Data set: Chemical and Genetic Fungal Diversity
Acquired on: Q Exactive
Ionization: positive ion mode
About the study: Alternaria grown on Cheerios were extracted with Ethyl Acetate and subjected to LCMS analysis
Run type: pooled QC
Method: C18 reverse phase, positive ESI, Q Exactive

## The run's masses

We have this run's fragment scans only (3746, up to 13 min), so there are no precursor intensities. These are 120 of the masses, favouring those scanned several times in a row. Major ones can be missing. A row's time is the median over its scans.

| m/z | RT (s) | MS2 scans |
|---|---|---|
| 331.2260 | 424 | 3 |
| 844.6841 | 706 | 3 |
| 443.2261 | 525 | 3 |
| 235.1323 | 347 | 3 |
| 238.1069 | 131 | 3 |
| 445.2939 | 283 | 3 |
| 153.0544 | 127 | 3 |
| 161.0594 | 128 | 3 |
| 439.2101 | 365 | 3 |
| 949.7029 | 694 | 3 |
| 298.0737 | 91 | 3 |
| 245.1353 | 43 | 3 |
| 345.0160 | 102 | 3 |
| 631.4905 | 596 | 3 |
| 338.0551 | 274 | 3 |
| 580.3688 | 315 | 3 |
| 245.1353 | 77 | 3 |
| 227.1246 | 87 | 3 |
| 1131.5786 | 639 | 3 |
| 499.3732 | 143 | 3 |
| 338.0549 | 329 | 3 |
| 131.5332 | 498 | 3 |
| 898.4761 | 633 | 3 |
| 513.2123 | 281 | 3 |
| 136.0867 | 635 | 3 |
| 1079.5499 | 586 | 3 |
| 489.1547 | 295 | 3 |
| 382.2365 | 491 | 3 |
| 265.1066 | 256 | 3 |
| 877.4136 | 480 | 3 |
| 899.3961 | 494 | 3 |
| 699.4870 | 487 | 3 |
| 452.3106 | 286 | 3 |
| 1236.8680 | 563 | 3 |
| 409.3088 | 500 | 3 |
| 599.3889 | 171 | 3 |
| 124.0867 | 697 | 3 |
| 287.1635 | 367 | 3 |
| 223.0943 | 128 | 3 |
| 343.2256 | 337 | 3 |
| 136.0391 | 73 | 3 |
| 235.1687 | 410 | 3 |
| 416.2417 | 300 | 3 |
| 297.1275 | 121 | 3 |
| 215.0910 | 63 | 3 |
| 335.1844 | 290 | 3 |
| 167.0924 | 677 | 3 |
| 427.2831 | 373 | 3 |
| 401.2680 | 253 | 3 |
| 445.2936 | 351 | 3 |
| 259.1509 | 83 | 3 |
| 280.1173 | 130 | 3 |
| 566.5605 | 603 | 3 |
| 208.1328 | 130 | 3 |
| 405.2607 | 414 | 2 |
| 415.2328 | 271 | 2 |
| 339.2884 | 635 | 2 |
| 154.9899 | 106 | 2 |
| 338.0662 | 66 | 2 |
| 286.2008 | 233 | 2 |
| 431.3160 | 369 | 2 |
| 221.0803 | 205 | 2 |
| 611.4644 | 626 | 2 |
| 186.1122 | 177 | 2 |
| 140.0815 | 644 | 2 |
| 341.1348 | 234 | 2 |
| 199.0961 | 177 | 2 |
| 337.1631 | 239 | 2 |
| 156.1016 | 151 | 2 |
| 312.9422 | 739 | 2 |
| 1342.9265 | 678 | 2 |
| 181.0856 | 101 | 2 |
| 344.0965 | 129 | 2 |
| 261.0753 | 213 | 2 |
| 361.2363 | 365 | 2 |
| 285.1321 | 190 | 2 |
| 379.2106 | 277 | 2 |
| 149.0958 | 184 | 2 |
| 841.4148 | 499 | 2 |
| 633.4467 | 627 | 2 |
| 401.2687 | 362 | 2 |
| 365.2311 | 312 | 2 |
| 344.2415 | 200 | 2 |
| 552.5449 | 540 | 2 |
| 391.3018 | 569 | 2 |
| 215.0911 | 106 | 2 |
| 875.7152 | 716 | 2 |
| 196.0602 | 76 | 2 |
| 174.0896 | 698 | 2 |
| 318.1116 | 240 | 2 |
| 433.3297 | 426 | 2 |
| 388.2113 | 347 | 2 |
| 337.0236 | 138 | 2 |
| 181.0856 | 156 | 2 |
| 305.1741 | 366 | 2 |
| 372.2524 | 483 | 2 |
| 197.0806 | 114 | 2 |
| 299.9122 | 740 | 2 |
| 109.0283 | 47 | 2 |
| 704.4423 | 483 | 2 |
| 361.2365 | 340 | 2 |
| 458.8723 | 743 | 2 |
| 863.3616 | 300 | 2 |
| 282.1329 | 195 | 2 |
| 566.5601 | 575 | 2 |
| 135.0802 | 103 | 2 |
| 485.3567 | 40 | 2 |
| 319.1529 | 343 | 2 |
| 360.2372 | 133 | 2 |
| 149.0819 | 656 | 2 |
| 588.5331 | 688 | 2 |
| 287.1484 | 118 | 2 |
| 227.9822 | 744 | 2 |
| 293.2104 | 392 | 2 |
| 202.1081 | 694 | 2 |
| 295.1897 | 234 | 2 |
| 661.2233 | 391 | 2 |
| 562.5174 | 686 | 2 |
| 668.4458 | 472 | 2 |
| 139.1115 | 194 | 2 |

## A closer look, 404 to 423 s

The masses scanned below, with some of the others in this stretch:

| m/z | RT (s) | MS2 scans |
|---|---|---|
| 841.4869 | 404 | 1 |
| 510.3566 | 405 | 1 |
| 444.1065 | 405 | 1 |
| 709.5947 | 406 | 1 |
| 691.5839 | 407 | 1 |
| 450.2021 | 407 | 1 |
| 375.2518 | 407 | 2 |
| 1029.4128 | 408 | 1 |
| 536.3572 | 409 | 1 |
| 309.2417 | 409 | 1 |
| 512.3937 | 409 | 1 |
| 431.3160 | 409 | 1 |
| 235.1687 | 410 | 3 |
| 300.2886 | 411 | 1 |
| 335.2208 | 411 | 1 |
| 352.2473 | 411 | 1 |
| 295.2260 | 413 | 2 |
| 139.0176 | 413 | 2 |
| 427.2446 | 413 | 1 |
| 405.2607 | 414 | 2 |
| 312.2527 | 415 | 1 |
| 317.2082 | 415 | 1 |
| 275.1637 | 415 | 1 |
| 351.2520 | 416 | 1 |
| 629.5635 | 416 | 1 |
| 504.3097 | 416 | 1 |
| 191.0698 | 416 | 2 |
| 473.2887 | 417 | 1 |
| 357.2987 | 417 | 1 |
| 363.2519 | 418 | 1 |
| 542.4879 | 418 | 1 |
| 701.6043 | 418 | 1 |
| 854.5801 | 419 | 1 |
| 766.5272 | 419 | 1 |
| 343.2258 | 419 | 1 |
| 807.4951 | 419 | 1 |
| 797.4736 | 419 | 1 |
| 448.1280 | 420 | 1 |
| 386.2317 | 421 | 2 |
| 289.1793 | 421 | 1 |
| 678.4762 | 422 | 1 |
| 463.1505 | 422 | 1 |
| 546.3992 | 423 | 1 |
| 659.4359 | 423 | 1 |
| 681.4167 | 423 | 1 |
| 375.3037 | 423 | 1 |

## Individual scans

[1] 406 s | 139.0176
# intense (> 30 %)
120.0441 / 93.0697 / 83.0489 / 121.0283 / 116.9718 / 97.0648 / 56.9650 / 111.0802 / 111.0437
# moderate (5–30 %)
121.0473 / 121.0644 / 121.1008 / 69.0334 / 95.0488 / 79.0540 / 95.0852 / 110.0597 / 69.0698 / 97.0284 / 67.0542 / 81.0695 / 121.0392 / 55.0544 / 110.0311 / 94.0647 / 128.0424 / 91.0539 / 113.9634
Likely calcium adduct ion: CaC4H7N2O+. This scan alone may not settle the call.

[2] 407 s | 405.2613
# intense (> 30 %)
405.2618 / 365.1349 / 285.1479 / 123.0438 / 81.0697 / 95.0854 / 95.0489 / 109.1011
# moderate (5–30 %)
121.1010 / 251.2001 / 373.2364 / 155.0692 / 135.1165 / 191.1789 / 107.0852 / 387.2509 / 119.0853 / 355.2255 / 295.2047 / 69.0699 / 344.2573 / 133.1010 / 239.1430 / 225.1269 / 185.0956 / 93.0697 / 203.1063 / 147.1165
Composition C24H37O5+; not identified further. This scan alone may not settle the call.
Annotated peaks:
  69.0699 C5H9+
  81.0697 C6H9+
  93.0697 C7H9+
  95.0489 C6H7O+
  95.0854 C7H11+
  107.0852 C8H11+
  109.1011 C8H13+
  119.0853 C9H11+
  121.1010 C9H13+
  123.0438 C7H7O2+
  133.1010 C10H13+
  135.1165 C10H15+
  147.1165 C11H15+
  155.0692 C8H11O3+
  185.0956 C13H13O+
  191.1789 C14H23+
  203.1063 C13H15O2+
  251.2001 C16H27O2+
  295.2047 C21H27O+
  355.2255 C23H31O3+
  373.2364 C23H33O4+ (CH4O lost)
  387.2509 C24H35O4+ (H2O lost)
  405.2618 C24H37O5+ (precursor)

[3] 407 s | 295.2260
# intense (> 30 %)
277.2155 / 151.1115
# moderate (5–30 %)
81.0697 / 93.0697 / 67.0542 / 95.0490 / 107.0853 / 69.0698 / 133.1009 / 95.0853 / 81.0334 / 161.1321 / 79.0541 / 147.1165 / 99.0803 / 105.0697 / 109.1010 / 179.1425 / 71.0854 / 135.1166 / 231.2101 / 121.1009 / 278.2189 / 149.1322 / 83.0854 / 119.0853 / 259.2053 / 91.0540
Tentatively the lipid FA 18:3;O (C18H30O3, [M+H]+).
Annotated peaks:
  67.0542 C5H7+
  69.0698 C5H9+
  71.0854 C5H11+
  79.0541 C6H7+
  81.0334 C5H5O+
  81.0697 C6H9+
  83.0854 C6H11+
  91.0540 C7H7+
  93.0697 C7H9+
  95.0490 C6H7O+
  95.0853 C7H11+
  99.0803 C6H11O+
  105.0697 C8H9+
  107.0853 C8H11+
  109.1010 C8H13+
  119.0853 C9H11+
  121.1009 C9H13+
  133.1009 C10H13+
  135.1166 C10H15+
  147.1165 C11H15+
  149.1322 C11H17+
  151.1115 C10H15O+
  161.1321 C12H17+
  179.1425 C12H19O+
  231.2101 C17H27+ (CH2O2 + H2O lost)
  259.2053 C18H27O+ (2 H2O lost)
  277.2155 C18H29O2+ (H2O lost)

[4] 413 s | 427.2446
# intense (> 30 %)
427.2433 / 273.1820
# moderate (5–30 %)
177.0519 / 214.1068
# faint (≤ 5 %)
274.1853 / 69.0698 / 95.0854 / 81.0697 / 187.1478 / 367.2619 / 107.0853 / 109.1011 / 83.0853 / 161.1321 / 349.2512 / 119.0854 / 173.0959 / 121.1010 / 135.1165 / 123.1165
Ion C24H36NaO5+, likely [M+Na]+ of C24H36O5; structure open.
Annotated peaks:
  69.0698 C5H9+
  81.0697 C6H9+
  95.0854 C7H11+
  107.0853 C8H11+
  109.1011 C8H13+
  177.0519 C8H10NaO3+
  187.1478 C14H19+
  273.1820 C16H26NaO2+
  427.2433 C24H36NaO5+ (precursor)

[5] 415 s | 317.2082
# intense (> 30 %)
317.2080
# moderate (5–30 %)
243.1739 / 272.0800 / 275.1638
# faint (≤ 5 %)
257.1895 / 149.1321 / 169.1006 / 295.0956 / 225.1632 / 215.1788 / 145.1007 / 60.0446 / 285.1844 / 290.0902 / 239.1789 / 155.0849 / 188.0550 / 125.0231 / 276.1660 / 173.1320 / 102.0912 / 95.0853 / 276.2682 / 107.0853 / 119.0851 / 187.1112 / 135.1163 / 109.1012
Tentatively the lipid FA 18:3;O (C18H30O3, [M+Na]+). This ion alone may not settle the call.
Annotated peaks:
  95.0853 C7H11+
  107.0853 C8H11+
  109.1012 C8H13+
  119.0851 C9H11+
  125.0231 C6H5O3+
  135.1163 C10H15+
  145.1007 C11H13+
  149.1321 C11H17+
  155.0849 C12H11+
  169.1006 C13H13+
  173.1320 C13H17+
  215.1788 C16H23+
  225.1632 C17H21+
  239.1789 C18H23+
  243.1739 C17H23O+
  257.1895 C18H25O+
  317.2080 C18H30NaO3+ (precursor)

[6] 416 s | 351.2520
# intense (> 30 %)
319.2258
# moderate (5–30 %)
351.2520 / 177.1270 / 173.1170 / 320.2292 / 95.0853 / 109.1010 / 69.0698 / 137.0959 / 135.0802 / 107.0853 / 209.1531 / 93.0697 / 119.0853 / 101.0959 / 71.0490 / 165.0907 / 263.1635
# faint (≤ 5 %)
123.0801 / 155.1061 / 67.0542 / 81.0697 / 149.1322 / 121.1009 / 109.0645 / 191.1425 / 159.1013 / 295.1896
Ion C21H35O4+, likely [M+H]+ of C21H34O4; structure open.
Annotated peaks:
  67.0542 C5H7+
  69.0698 C5H9+
  71.0490 C4H7O+
  81.0697 C6H9+
  93.0697 C7H9+
  95.0853 C7H11+
  101.0959 C6H13O+
  107.0853 C8H11+
  109.1010 C8H13+
  119.0853 C9H11+
  123.0801 C8H11O+
  135.0802 C9H11O+
  137.0959 C9H13O+
  155.1061 C9H15O2+
  165.0907 C10H13O2+
  173.1170 C9H17O3+
  177.1270 C12H17O+
  209.1531 C13H21O2+
  263.1635 C16H23O3+ (C5H12O lost)
  319.2258 C20H31O3+ (CH4O lost)
  351.2520 C21H35O4+ (precursor)

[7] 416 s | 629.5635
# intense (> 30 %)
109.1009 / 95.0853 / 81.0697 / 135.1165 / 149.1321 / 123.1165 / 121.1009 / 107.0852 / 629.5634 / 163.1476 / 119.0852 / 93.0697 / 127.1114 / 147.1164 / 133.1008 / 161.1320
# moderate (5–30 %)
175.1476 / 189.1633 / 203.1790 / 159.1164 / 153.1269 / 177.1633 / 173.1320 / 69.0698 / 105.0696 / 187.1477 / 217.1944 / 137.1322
Tentative formulas, best first: C45H73O+ 0.88. If right, neutral C45H72O, [M+H]+. Under C45H73O+: peaks explained: 217.1944 C16H25+, 203.1790 C15H23+, 189.1633 C14H21+, 187.1477 C14H19+, 177.1633 C13H21+, 175.1476 C13H19+, 173.1320 C13H17+, 163.1476 C12H19+, 161.1320 C12H17+, 159.1164 C12H15+, 153.1269 C10H17O+, 149.1321 C11H17+, 147.1164 C11H15+, 137.1322 C10H17+, 135.1165 C10H15+, 133.1008 C10H13+, 127.1114 C8H15O+, 123.1165 C9H15+, 121.1009 C9H13+, 119.0852 C9H11+, 109.1009 C8H13+, 107.0852 C8H11+, 105.0696 C8H9+, 95.0853 C7H11+, 93.0697 C7H9+, 81.0697 C6H9+, 69.0698 C5H9+.

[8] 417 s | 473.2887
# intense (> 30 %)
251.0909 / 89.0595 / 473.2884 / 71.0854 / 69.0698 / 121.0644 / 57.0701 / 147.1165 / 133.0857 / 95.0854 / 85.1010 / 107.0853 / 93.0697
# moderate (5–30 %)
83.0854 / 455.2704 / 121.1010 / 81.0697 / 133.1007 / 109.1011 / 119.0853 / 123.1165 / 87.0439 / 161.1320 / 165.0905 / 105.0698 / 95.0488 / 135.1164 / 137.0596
Tentative composition C28H41O6+. This scan alone may not settle the call.
Annotated peaks:
  57.0701 C4H9+
  69.0698 C5H9+
  71.0854 C5H11+
  81.0697 C6H9+
  83.0854 C6H11+
  85.1010 C6H13+
  87.0439 C4H7O2+
  93.0697 C7H9+
  95.0488 C6H7O+
  95.0854 C7H11+
  105.0698 C8H9+
  107.0853 C8H11+
  109.1011 C8H13+
  119.0853 C9H11+
  121.0644 C8H9O+
  121.1010 C9H13+
  123.1165 C9H15+
  133.1007 C10H13+
  135.1164 C10H15+
  137.0596 C8H9O2+
  147.1165 C11H15+
  161.1320 C12H17+
  165.0905 C10H13O2+
  251.0909 C13H15O5+
  473.2884 C28H41O6+ (precursor)

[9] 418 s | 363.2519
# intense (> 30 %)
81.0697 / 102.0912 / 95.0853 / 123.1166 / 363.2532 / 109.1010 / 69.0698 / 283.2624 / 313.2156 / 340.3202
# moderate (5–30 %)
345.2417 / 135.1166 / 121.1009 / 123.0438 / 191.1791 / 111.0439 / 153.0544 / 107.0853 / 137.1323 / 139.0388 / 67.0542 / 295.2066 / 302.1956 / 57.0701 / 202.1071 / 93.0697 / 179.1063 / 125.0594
Neutral losses: H2O to 345.2417. Small ions: 153.0544 C8H9O3+, 139.0388 C7H7O3+, 137.1323 C10H17+, 135.1166 C10H15+, 125.0594 C7H9O2+, 123.1166 C9H15+, 123.0438 C7H7O2+, 121.1009 C9H13+, 111.0439 C6H7O2+, 109.1010 C8H13+, 107.0853 C8H11+, 102.0912 C5H12NO+, 95.0853 C7H11+, 93.0697 C7H9+, 81.0697 C6H9+, 69.0698 C5H9+, 67.0542 C5H7+, 57.0701 C4H9+.

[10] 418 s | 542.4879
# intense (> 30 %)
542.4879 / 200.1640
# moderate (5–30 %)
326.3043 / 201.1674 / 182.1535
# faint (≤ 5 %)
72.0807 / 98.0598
Tentative composition C31H64N3O4+.
Annotated peaks:
  182.1535 C11H20NO+
  200.1640 C11H22NO2+
  326.3043 C20H40NO2+
  542.4879 C31H64N3O4+ (precursor)

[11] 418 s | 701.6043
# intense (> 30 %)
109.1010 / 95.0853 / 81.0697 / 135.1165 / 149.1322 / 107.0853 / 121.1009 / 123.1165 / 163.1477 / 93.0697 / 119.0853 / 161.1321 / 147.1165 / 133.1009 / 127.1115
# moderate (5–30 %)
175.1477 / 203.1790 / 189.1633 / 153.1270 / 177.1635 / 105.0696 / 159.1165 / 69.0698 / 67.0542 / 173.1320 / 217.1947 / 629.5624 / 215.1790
Small ions: 173.1320 C13H17+, 163.1477 C12H19+, 161.1321 C12H17+, 159.1165 C12H15+, 153.1270 C10H17O+, 149.1322 C11H17+, 147.1165 C11H15+, 135.1165 C10H15+, 133.1009 C10H13+, 127.1115 C8H15O+, 123.1165 C9H15+, 121.1009 C9H13+, 119.0853 C9H11+, 109.1010 C8H13+, 107.0853 C8H11+, 105.0696 C8H9+, 95.0853 C7H11+, 93.0697 C7H9+, 81.0697 C6H9+, 69.0698 C5H9+, 67.0542 C5H7+.

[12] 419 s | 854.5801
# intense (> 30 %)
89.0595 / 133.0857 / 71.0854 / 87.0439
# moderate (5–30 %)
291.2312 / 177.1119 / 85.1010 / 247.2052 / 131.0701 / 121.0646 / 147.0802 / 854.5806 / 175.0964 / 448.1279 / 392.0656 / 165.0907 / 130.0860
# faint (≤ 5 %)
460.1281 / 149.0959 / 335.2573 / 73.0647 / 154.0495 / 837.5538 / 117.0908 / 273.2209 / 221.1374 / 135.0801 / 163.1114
Tentatively CCCCCCCCCc1ccc(OCCOCCOCCOCCOCCOCCOCCOCCOCCOCCOCCOCCOCCOCCO)cc1 or a related isomer (C43H80O15, [M+NH4]+).
Possible structures for C43H80O15 [M+NH4]+ (probability):
  CCCCCCCCCc1ccc(OCCOCCOCCOCCOCCOCCOCCOCCOCCOCCOCCOCCOCCOCCO)cc1 (33%)
  CCC(C)CCC(CC)c1ccc(OCCOCCOCCOCCOCCOCCOCCOCCOCCOCCOCCOCCOCCOCCO)cc1 (6%)
  CCCCCCC(C)(C)c1ccc(OCCOCCOCCOCCOCCOCCOCCOCCOCCOCCOCCOCCOCCOCCO)cc1 (4%)
  other (57%)
Annotated peaks:
  71.0854 C5H11+
  85.1010 C6H13+
  87.0439 C4H7O2+
  89.0595 C4H9O2+
  121.0646 C8H9O+
  131.0701 C6H11O3+
  133.0857 C6H13O3+
  147.0802 C10H11O+
  149.0959 C10H13O+
  165.0907 C10H13O2+
  175.0964 C8H15O4+
  177.1119 C8H17O4+
  247.2052 C17H27O+
  291.2312 C19H31O2+
  335.2573 C21H35O3+
  392.0656 C10H18NO15+
  448.1279 C14H26NO15+
  460.1281 C15H26NO15+
  854.5806 C43H84NO15+ (precursor)

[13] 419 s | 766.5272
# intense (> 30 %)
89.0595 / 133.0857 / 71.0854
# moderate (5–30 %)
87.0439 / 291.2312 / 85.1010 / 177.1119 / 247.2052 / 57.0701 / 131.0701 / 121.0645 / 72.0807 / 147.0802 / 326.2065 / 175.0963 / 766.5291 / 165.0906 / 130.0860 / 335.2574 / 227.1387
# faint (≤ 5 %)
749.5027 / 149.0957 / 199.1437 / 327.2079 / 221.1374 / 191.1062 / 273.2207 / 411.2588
Tentatively CCCCCCCCCc1ccc(OCCOCCOCCOCCOCCOCCOCCOCCOCCOCCOCCOCCO)cc1 or a related isomer (C39H72O13, [M+NH4]+).
Possible structures for C39H72O13 [M+NH4]+ (probability):
  CCCCCCCCCc1ccc(OCCOCCOCCOCCOCCOCCOCCOCCOCCOCCOCCOCCO)cc1 (33%)
  CCCCCCC(C)(C)c1ccc(OCCOCCOCCOCCOCCOCCOCCOCCOCCOCCOCCOCCO)cc1 (4%)
  other (63%)
Annotated peaks:
  57.0701 C4H9+
  71.0854 C5H11+
  85.1010 C6H13+
  87.0439 C4H7O2+
  89.0595 C4H9O2+
  121.0645 C8H9O+
  131.0701 C6H11O3+
  133.0857 C6H13O3+
  147.0802 C10H11O+
  149.0957 C10H13O+
  165.0906 C10H13O2+
  175.0963 C8H15O4+
  177.1119 C8H17O4+
  221.1374 C10H21O5+
  247.2052 C17H27O+
  291.2312 C19H31O2+
  335.2574 C21H35O3+
  749.5027 C39H73O13+ (NH3 lost)
  766.5291 C39H76NO13+ (precursor)

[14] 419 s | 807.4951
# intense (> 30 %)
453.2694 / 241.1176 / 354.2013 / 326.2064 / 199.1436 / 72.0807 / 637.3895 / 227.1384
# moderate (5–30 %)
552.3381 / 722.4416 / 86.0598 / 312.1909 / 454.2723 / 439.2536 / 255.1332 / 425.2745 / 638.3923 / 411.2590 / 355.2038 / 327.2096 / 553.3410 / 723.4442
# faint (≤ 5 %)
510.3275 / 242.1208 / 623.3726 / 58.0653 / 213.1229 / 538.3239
Small ions: 86.0598 C4H8NO+, 72.0807 C4H10N+.

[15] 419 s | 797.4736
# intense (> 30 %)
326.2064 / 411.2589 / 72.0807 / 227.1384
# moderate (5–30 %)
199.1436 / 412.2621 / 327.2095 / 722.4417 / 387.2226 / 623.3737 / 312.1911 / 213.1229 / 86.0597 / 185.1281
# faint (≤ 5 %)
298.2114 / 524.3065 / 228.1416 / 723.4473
Neutral losses: C2H5NO2 to 722.4417. Small ions: 86.0597 C4H8NO+, 72.0807 C4H10N+.

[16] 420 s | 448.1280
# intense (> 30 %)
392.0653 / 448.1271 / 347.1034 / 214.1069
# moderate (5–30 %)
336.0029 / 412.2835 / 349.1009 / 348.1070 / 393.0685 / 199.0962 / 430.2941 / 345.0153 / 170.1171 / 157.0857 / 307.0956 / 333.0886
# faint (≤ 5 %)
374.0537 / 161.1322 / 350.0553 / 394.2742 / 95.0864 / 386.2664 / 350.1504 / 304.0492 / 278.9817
Tentative formulas, best first: C18H28NO8P2+ 0.32. Neutral losses: C4H8 to 392.0653. Small ions: 170.1171 C9H16NO2+, 157.0857 C8H13O3+.

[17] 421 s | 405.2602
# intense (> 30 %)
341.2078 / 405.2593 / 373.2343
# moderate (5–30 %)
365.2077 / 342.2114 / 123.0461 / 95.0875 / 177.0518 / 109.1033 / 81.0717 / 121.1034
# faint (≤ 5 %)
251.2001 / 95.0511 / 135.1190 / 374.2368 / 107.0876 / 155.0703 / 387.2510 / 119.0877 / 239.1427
Ion C22H38NaO5+, likely [M+Na]+ of C22H38O5; structure open. This scan alone may not settle the call.
Possible structures for C22H38O5 [M+Na]+ (probability):
  CCCCCC(C=CC1C(OC)CC(O)C1CC=CCCCC(=O)O)OC (11%)
  COC1(C=CCCCCCCO)CCCC1(CC=CCCCC(=O)O)OC (6%)
  COC1CCC(CC=CCCCC(=O)O)(OC)C1C=CCCCCCCO (3%)
  other (80%)
Annotated peaks:
  177.0518 C8H10NaO3+
  251.2001 C16H27O2+
  373.2343 C21H34NaO4+ (CH4O lost)
  405.2593 C22H38NaO5+ (precursor)

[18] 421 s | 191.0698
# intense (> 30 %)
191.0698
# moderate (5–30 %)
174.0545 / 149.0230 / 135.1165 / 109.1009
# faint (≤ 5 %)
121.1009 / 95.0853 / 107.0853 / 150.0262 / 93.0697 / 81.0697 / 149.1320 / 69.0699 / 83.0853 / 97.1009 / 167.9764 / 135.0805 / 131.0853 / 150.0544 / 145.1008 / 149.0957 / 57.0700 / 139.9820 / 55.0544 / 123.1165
Tentative composition C11H11O3+. This scan alone may not settle the call.

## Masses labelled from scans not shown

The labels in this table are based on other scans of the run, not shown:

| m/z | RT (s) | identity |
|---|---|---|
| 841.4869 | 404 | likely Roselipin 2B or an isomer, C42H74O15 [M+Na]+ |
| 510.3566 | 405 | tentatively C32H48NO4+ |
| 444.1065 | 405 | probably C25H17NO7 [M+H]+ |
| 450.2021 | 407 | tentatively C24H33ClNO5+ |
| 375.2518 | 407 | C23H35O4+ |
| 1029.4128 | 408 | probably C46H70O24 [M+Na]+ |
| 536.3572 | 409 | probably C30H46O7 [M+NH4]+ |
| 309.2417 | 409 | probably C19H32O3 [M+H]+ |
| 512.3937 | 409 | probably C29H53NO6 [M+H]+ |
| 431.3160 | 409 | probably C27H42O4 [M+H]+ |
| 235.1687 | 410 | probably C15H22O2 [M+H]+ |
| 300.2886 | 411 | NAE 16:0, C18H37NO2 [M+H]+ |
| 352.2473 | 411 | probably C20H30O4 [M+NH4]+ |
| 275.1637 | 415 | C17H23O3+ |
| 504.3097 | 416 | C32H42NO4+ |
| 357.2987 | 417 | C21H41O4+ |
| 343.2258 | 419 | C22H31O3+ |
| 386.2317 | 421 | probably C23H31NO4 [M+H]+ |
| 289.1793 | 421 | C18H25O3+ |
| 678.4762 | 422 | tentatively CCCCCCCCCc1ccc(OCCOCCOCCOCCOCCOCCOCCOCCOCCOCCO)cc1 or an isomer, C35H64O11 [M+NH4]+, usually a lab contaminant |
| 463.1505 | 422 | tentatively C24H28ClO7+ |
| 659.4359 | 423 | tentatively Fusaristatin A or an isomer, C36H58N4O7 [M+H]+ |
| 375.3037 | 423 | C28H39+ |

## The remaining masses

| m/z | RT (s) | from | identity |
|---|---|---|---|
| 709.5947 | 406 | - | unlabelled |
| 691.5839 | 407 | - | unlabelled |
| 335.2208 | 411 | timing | probably [M+H]+ of the molecule that gives 352.2473 (C20H30O4) |
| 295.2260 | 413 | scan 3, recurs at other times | tentatively FA 18:3;O, C18H30O3 [M+H]+ (perhaps background, or a peak's tail) |
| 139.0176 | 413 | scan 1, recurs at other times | probably a calcium adduct ion (perhaps background, or a peak's tail) |
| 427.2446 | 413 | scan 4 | probably C24H36O5 [M+Na]+ |
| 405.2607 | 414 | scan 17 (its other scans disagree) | probably C22H38O5 [M+Na]+ |
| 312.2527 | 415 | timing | probably [M+NH4]+ of the molecule that gives 317.2082 (tentatively FA 18:3;O) |
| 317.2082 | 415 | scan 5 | tentatively FA 18:3;O, C18H30O3 [M+Na]+ |
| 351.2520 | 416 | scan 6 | probably C21H34O4 [M+H]+ |
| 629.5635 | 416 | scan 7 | unlabelled |
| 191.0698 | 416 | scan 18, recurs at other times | tentatively C11H11O3+ (perhaps background, or a peak's tail) |
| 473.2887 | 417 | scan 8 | tentatively C28H41O6+ |
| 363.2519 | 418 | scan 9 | unlabelled |
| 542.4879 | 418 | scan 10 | tentatively C31H64N3O4+ |
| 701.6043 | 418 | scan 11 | unlabelled |
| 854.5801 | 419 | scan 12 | tentatively CCCCCCCCCc1ccc(OCCOCCOCCOCCOCCOCCOCCOCCOCCOCCOCCOCCOCCOCCO)cc1 or an isomer, C43H80O15 [M+NH4]+, usually a lab contaminant |
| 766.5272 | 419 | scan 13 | tentatively CCCCCCCCCc1ccc(OCCOCCOCCOCCOCCOCCOCCOCCOCCOCCOCCOCCO)cc1 or an isomer, C39H72O13 [M+NH4]+, usually a lab contaminant |
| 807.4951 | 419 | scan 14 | unlabelled |
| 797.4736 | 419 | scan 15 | unlabelled |
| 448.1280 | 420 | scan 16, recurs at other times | unlabelled (perhaps background, or a peak's tail) |
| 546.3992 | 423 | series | likely an ethoxylated polymer, one of a series 44.026 Da apart in neutral mass |
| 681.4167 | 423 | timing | probably [M+Na]+ of the molecule that gives 659.4359 (tentatively Fusaristatin A or an isomer) |

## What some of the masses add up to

- At 411 s, 2 masses probably come from one molecule, C20H30O4: 352.2473 [M+NH4]+ and 335.2208 [M+H]+.
- At 415 s, 2 masses probably come from one molecule, tentatively FA 18:3;O (C18H30O3): 317.2082 [M+Na]+ and 312.2527 [M+NH4]+.
- At 423 s, 2 masses probably come from one molecule, tentatively Fusaristatin A or an isomer (C36H58N4O7): 659.4359 [M+H]+ and 681.4167 [M+Na]+.